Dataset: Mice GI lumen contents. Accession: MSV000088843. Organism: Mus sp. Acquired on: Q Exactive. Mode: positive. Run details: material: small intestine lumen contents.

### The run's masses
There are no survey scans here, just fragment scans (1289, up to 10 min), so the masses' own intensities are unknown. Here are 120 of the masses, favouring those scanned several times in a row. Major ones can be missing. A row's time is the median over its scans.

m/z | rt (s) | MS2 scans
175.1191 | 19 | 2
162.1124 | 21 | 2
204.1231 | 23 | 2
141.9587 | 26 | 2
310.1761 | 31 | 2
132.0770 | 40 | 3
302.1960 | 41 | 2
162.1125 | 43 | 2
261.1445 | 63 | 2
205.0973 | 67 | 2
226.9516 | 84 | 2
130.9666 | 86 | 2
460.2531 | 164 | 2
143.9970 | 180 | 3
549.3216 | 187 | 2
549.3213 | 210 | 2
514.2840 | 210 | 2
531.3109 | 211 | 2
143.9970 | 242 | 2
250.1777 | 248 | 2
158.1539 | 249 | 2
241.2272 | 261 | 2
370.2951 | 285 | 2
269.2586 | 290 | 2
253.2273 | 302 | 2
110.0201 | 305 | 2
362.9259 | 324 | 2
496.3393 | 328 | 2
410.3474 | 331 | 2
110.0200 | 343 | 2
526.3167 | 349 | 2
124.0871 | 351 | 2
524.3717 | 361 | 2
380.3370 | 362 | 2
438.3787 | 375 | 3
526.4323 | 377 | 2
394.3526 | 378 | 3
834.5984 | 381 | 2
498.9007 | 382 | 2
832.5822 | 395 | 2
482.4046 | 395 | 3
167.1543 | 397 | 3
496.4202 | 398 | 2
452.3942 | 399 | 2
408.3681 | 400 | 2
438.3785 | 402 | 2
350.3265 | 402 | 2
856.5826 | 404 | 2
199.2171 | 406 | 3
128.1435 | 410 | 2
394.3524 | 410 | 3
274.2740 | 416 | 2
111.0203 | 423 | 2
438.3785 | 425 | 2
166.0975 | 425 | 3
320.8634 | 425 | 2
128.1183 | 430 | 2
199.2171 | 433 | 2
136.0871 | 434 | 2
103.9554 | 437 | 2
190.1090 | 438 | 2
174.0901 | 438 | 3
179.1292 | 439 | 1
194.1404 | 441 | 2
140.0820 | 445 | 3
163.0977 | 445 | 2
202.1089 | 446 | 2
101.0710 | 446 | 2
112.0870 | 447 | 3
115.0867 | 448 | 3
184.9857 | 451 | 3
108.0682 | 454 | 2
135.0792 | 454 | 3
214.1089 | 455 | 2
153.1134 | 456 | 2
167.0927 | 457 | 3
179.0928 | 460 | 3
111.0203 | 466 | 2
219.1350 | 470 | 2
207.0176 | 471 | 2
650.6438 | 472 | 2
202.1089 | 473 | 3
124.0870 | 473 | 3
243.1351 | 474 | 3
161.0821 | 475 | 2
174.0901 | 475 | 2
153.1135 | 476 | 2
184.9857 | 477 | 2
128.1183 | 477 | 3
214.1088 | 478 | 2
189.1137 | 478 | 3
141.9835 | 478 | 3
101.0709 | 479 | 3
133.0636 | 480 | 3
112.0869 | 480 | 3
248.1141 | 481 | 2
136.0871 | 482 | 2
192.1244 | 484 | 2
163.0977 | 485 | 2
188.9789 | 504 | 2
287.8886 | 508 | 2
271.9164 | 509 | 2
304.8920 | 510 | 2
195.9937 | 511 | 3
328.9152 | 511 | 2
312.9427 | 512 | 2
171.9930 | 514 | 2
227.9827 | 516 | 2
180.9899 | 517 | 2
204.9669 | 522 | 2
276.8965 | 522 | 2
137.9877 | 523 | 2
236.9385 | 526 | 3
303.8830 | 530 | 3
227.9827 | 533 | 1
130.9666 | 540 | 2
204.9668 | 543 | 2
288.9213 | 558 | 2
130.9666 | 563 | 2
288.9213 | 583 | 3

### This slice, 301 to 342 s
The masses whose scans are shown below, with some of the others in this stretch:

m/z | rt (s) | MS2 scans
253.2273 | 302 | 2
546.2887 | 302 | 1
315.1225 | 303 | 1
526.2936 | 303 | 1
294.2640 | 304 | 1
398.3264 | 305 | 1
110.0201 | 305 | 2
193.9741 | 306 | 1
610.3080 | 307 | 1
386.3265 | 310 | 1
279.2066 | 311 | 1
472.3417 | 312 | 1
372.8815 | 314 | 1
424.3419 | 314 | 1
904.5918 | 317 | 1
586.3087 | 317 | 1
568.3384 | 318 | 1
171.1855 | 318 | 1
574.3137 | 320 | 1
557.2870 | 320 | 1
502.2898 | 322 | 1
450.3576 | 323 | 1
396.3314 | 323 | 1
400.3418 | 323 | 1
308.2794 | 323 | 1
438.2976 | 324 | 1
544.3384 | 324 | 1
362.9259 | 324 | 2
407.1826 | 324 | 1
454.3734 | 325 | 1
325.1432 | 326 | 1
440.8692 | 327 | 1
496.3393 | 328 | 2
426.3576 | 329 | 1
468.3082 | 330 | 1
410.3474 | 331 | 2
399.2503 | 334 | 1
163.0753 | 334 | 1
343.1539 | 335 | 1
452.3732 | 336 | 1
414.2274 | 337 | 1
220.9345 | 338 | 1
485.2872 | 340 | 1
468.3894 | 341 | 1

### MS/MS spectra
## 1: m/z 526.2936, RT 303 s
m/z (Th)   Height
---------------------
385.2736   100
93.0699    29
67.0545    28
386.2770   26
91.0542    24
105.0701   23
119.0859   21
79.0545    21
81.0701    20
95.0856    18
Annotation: [M+H]+ of LPE 22:6, C27H44NO7P (rule-based lipid annotation).
Peak formulas, by exact mass:
- m/z 67.0545 C5H7+
- m/z 79.0545 C6H7+
- m/z 81.0701 C6H9+
- m/z 91.0542 C7H7+
- m/z 93.0699 C7H9+
- m/z 95.0856 C7H11+
- m/z 105.0701 C8H9+
- m/z 119.0859 C9H11+
- m/z 385.2736 C25H37O3+

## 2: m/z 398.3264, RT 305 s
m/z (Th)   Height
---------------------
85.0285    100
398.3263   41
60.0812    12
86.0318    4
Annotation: Lipid: CAR 16:1 (C23H43NO4, [M+H]+).
Peak formulas, by exact mass:
- m/z 60.0812 C3H10N+
- m/z 85.0285 C4H5O2+
- m/z 398.3263 precursor

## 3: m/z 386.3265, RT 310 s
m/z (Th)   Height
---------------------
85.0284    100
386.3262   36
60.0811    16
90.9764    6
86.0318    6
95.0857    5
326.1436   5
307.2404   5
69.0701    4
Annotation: Composition C22H44NO4+; not identified further. A better scan would help confirm this.
Peak formulas, by exact mass:
- m/z 60.0811 C3H10N+
- m/z 69.0701 C5H9+
- m/z 85.0284 C4H5O2+
- m/z 95.0857 C7H11+
- m/z 386.3262 precursor

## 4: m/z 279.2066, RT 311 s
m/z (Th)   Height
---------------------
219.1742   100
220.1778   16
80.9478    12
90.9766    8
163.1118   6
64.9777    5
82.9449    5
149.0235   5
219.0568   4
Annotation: C16H27N2O2+; most likely C16H26N2O2 as [M+H]+. No structure assigned. Likely class: Benzene and substituted derivatives.
Peak formulas, by exact mass:
- m/z 163.1118 C11H15O+
- m/z 219.1742 C15H23O+ loss of CH4N2O

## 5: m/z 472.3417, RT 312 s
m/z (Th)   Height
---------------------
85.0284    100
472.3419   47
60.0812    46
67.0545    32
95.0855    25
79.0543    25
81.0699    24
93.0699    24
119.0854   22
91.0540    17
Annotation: Composition C29H46NO4+; not identified further. Likely class: Fatty Acyls.
Peak formulas, by exact mass:
- m/z 60.0812 C3H10N+
- m/z 67.0545 C5H7+
- m/z 79.0543 C6H7+
- m/z 81.0699 C6H9+
- m/z 85.0284 C4H5O2+
- m/z 91.0540 C7H7+
- m/z 93.0699 C7H9+
- m/z 95.0855 C7H11+
- m/z 119.0854 C9H11+
- m/z 472.3419 precursor

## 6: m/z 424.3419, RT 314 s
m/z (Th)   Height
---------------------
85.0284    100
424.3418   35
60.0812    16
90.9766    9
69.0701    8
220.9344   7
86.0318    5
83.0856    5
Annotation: Composition C25H46NO4+; not identified further. Likely class: Fatty Acyls.
Peak formulas, by exact mass:
- m/z 60.0812 C3H10N+
- m/z 69.0701 C5H9+
- m/z 83.0856 C6H11+
- m/z 85.0284 C4H5O2+
- m/z 424.3418 precursor

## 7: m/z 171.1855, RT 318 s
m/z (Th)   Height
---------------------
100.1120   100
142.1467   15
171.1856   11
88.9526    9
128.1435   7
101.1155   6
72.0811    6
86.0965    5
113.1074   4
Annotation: C10H23N2+; most likely C10H22N2 as [M+H]+. No structure assigned.
Possible structures for C10H22N2 [M+H]+ (probability):
- N,N,N',N'-tetraethylethene-1,2-diamine, CCN(C=CN(CC)CC)CC (0.17)
- something else (0.83)
Peak formulas, by exact mass:
- m/z 72.0811 C4H10N+ loss of C6H13N
- m/z 86.0965 C5H12N+ loss of C5H11N
- m/z 100.1120 C6H14N+ loss of C4H9N
- m/z 113.1074 C6H13N2+ loss of C4H10
- m/z 128.1435 C8H18N+ loss of C2H5N
- m/z 171.1856 precursor

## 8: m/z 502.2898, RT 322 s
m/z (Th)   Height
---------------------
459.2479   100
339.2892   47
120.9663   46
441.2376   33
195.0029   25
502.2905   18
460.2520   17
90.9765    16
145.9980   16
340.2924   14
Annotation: C23H46NNaO7P+; most likely C23H46NO7P as [M+Na]+. No structure assigned.
Peak formulas, by exact mass:
- m/z 145.9980 C2H6NNaO3P+
- m/z 195.0029 C3H9NaO6P+
- m/z 339.2892 C21H39O3+
- m/z 441.2376 C21H39NaO6P+ loss of C2H7NO
- m/z 459.2479 C21H41NaO7P+ loss of C2H5N
- m/z 502.2905 precursor

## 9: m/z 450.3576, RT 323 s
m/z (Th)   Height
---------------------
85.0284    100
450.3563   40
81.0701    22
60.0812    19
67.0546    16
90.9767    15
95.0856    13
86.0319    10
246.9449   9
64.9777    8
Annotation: Composition C27H48NO4+; not identified further.
Peak formulas, by exact mass:
- m/z 60.0812 C3H10N+
- m/z 67.0546 C5H7+
- m/z 81.0701 C6H9+
- m/z 85.0284 C4H5O2+
- m/z 95.0856 C7H11+
- m/z 450.3563 precursor

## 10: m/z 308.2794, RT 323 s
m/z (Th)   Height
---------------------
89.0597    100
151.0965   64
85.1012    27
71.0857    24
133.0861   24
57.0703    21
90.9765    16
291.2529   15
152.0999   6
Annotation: C16H38NO4+; most likely C16H34O4 as [M+NH4]+. No structure assigned.
Possible structures for C16H34O4 [M+NH4]+ (probability):
- 2-[2-(2-decoxyethoxy)ethoxy]ethanol, CCCCCCCCCCOCCOCCOCCO (0.49)
- 2-[2-[2-(8-methylnonoxy)ethoxy]ethoxy]ethanol, CC(C)CCCCCCCOCCOCCOCCO (0.14)
- 2-[2-[2-(3-methylnonoxy)ethoxy]ethoxy]ethanol, CCCCCCC(C)CCOCCOCCOCCO (0.06)
- 2-[2-[2-(7-methylnonoxy)ethoxy]ethoxy]ethanol, CCC(C)CCCCCCOCCOCCOCCO (0.04)
- something else (0.27)
Peak formulas, by exact mass:
- m/z 57.0703 C4H9+
- m/z 71.0857 C5H11+
- m/z 85.1012 C6H13+
- m/z 151.0965 C6H15O4+
- m/z 291.2529 C16H35O4+ loss of NH3

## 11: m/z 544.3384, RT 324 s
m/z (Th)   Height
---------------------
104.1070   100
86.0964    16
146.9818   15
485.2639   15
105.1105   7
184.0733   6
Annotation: Level 3: C26H52NO7P | [M+Na]+ | LPC 18:1 or isomer.
Peak formulas, by exact mass:
- m/z 86.0964 C5H12N+
- m/z 104.1070 C5H14NO+
- m/z 146.9818 C2H5NaO4P+
- m/z 485.2639 C23H43NaO7P+ loss of C3H9N

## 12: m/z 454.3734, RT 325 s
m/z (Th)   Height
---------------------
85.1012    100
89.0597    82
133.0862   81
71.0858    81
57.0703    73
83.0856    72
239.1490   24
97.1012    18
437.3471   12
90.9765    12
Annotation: C23H52NO7+; most likely C23H48O7 as [M+NH4]+. No structure assigned. Likely class: Organooxygen compounds.
Possible structures for C23H48O7 [M+NH4]+ (probability):
- CCCCCCCCCCOCC(C)OCCOCCOCCOCCOCCO (in silico) (0.17)
- something else (0.83)
Peak formulas, by exact mass:
- m/z 57.0703 C4H9+
- m/z 71.0858 C5H11+
- m/z 83.0856 C6H11+
- m/z 85.1012 C6H13+
- m/z 89.0597 C4H9O2+
- m/z 97.1012 C7H13+
- m/z 133.0862 C6H13O3+
- m/z 239.1490 C10H23O6+
- m/z 437.3471 C23H49O7+ loss of NH3

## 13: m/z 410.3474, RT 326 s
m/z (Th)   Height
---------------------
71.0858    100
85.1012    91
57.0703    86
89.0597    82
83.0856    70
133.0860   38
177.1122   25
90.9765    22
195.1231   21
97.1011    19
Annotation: C21H48NO6+; most likely C21H44O6 as [M+NH4]+. No structure assigned.
Possible structures for C21H44O6 [M+NH4]+ (probability):
- CCCCCCCCCCOCC(C)OCCOCCOCCOCCO (in silico) (0.09)
- CCCCCCCCCCOCCCOCCOCCOCCOCCO (in silico) (0.05)
- something else (0.86)
Peak formulas, by exact mass:
- m/z 57.0703 C4H9+
- m/z 71.0858 C5H11+
- m/z 83.0856 C6H11+
- m/z 85.1012 C6H13+
- m/z 97.1011 C7H13+
- m/z 195.1231 C8H19O5+

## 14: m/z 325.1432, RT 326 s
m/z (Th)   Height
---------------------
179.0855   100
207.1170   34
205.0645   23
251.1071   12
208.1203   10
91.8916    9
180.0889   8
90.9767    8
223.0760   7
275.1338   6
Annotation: C20H21O4+; most likely C20H20O4 as [M+H]+. No structure assigned.
Peak formulas, by exact mass:
- m/z 179.0855 C14H11+
- m/z 205.0645 C15H9O+
- m/z 207.1170 C16H15+
- m/z 223.0760 C15H11O2+
- m/z 251.1071 C17H15O2+ loss of C3H6O2

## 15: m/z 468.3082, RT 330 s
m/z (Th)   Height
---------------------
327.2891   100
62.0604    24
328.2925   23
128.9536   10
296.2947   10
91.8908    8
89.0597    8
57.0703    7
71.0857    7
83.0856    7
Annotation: LPE 17:0, C22H46NO7P, [M+H]+; lysophosphatidylethanolamine by its class-specific fragments.
Peak formulas, by exact mass:
- m/z 57.0703 C4H9+
- m/z 62.0604 C2H8NO+
- m/z 71.0857 C5H11+
- m/z 83.0856 C6H11+
- m/z 89.0597 C4H9O2+
- m/z 296.2947 C19H38NO+
- m/z 327.2891 C20H39O3+

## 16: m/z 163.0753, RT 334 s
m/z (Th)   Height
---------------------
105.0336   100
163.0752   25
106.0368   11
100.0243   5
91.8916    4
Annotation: Composition C10H11O2+; not identified further. Possibly formed in the source.
Peak formulas, by exact mass:
- m/z 105.0336 C7H5O+ loss of C3H6O
- m/z 163.0752 precursor

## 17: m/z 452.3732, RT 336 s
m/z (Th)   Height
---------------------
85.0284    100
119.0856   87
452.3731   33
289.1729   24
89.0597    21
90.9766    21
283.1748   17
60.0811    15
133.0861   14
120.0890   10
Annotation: Composition C27H50NO4+; not identified further.
Peak formulas, by exact mass:
- m/z 60.0811 C3H10N+
- m/z 85.0284 C4H5O2+
- m/z 119.0856 C9H11+
- m/z 452.3731 precursor

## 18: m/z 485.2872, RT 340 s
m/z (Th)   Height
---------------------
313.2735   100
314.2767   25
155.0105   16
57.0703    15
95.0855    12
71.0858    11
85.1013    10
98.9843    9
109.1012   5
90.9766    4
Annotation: Level 3: C22H45O9P | [M+H]+ | LPG 16:0 or isomer.
Peak formulas, by exact mass:
- m/z 109.1012 C8H13+
- m/z 155.0105 C3H8O5P+
- m/z 313.2735 C19H37O3+

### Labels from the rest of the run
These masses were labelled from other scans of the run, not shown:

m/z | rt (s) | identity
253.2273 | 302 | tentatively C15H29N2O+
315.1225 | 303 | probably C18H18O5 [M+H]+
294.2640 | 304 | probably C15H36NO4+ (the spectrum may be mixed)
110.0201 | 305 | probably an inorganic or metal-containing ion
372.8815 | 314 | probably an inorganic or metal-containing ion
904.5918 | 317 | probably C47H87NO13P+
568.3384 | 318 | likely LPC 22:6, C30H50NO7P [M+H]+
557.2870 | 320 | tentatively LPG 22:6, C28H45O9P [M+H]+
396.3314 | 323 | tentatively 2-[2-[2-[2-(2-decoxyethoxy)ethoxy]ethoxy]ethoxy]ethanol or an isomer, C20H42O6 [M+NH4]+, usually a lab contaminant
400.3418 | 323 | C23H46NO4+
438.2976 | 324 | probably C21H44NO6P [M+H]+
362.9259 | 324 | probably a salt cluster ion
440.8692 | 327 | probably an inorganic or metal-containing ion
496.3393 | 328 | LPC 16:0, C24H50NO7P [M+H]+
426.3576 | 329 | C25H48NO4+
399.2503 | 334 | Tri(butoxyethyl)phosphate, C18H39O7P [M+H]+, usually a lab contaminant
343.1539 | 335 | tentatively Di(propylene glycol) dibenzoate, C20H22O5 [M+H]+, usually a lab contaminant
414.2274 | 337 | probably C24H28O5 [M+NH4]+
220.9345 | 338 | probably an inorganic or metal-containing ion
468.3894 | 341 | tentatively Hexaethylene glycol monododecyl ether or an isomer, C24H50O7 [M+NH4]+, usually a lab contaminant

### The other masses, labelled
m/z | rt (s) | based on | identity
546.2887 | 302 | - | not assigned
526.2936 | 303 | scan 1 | LPE 22:6, C27H44NO7P [M+H]+
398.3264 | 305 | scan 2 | CAR 16:1, C23H43NO4 [M+H]+
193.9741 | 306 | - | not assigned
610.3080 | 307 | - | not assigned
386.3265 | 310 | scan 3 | probably C22H44NO4+
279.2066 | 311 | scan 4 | probably C16H26N2O2 [M+H]+
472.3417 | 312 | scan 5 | C29H46NO4+
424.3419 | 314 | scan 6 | C25H46NO4+
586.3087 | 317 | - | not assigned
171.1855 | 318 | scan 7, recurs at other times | probably C10H22N2 [M+H]+ (perhaps background, or a peak's tail)
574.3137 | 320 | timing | probably [M+NH4]+ of the molecule that gives 557.2870 (tentatively LPG 22:6)
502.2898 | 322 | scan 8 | probably C23H46NO7P [M+Na]+
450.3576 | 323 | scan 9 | C27H48NO4+
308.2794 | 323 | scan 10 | probably C16H34O4 [M+NH4]+
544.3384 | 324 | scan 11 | tentatively LPC 18:1 or an isomer, C26H52NO7P [M+Na]+
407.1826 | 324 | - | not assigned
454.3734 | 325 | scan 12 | probably C23H48O7 [M+NH4]+
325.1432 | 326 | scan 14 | probably C20H20O4 [M+H]+
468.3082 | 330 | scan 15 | LPE 17:0, C22H46NO7P [M+H]+
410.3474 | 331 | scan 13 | probably C21H44O6 [M+NH4]+
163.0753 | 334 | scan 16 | C10H11O2+
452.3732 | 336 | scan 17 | C27H50NO4+
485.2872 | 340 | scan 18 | tentatively LPG 16:0 or an isomer, C22H45O9P [M+H]+

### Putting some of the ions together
- At 320 s, 2 masses probably come from one molecule, tentatively LPG 22:6 (C28H45O9P): 557.2870 [M+H]+ and 574.3137 [M+NH4]+.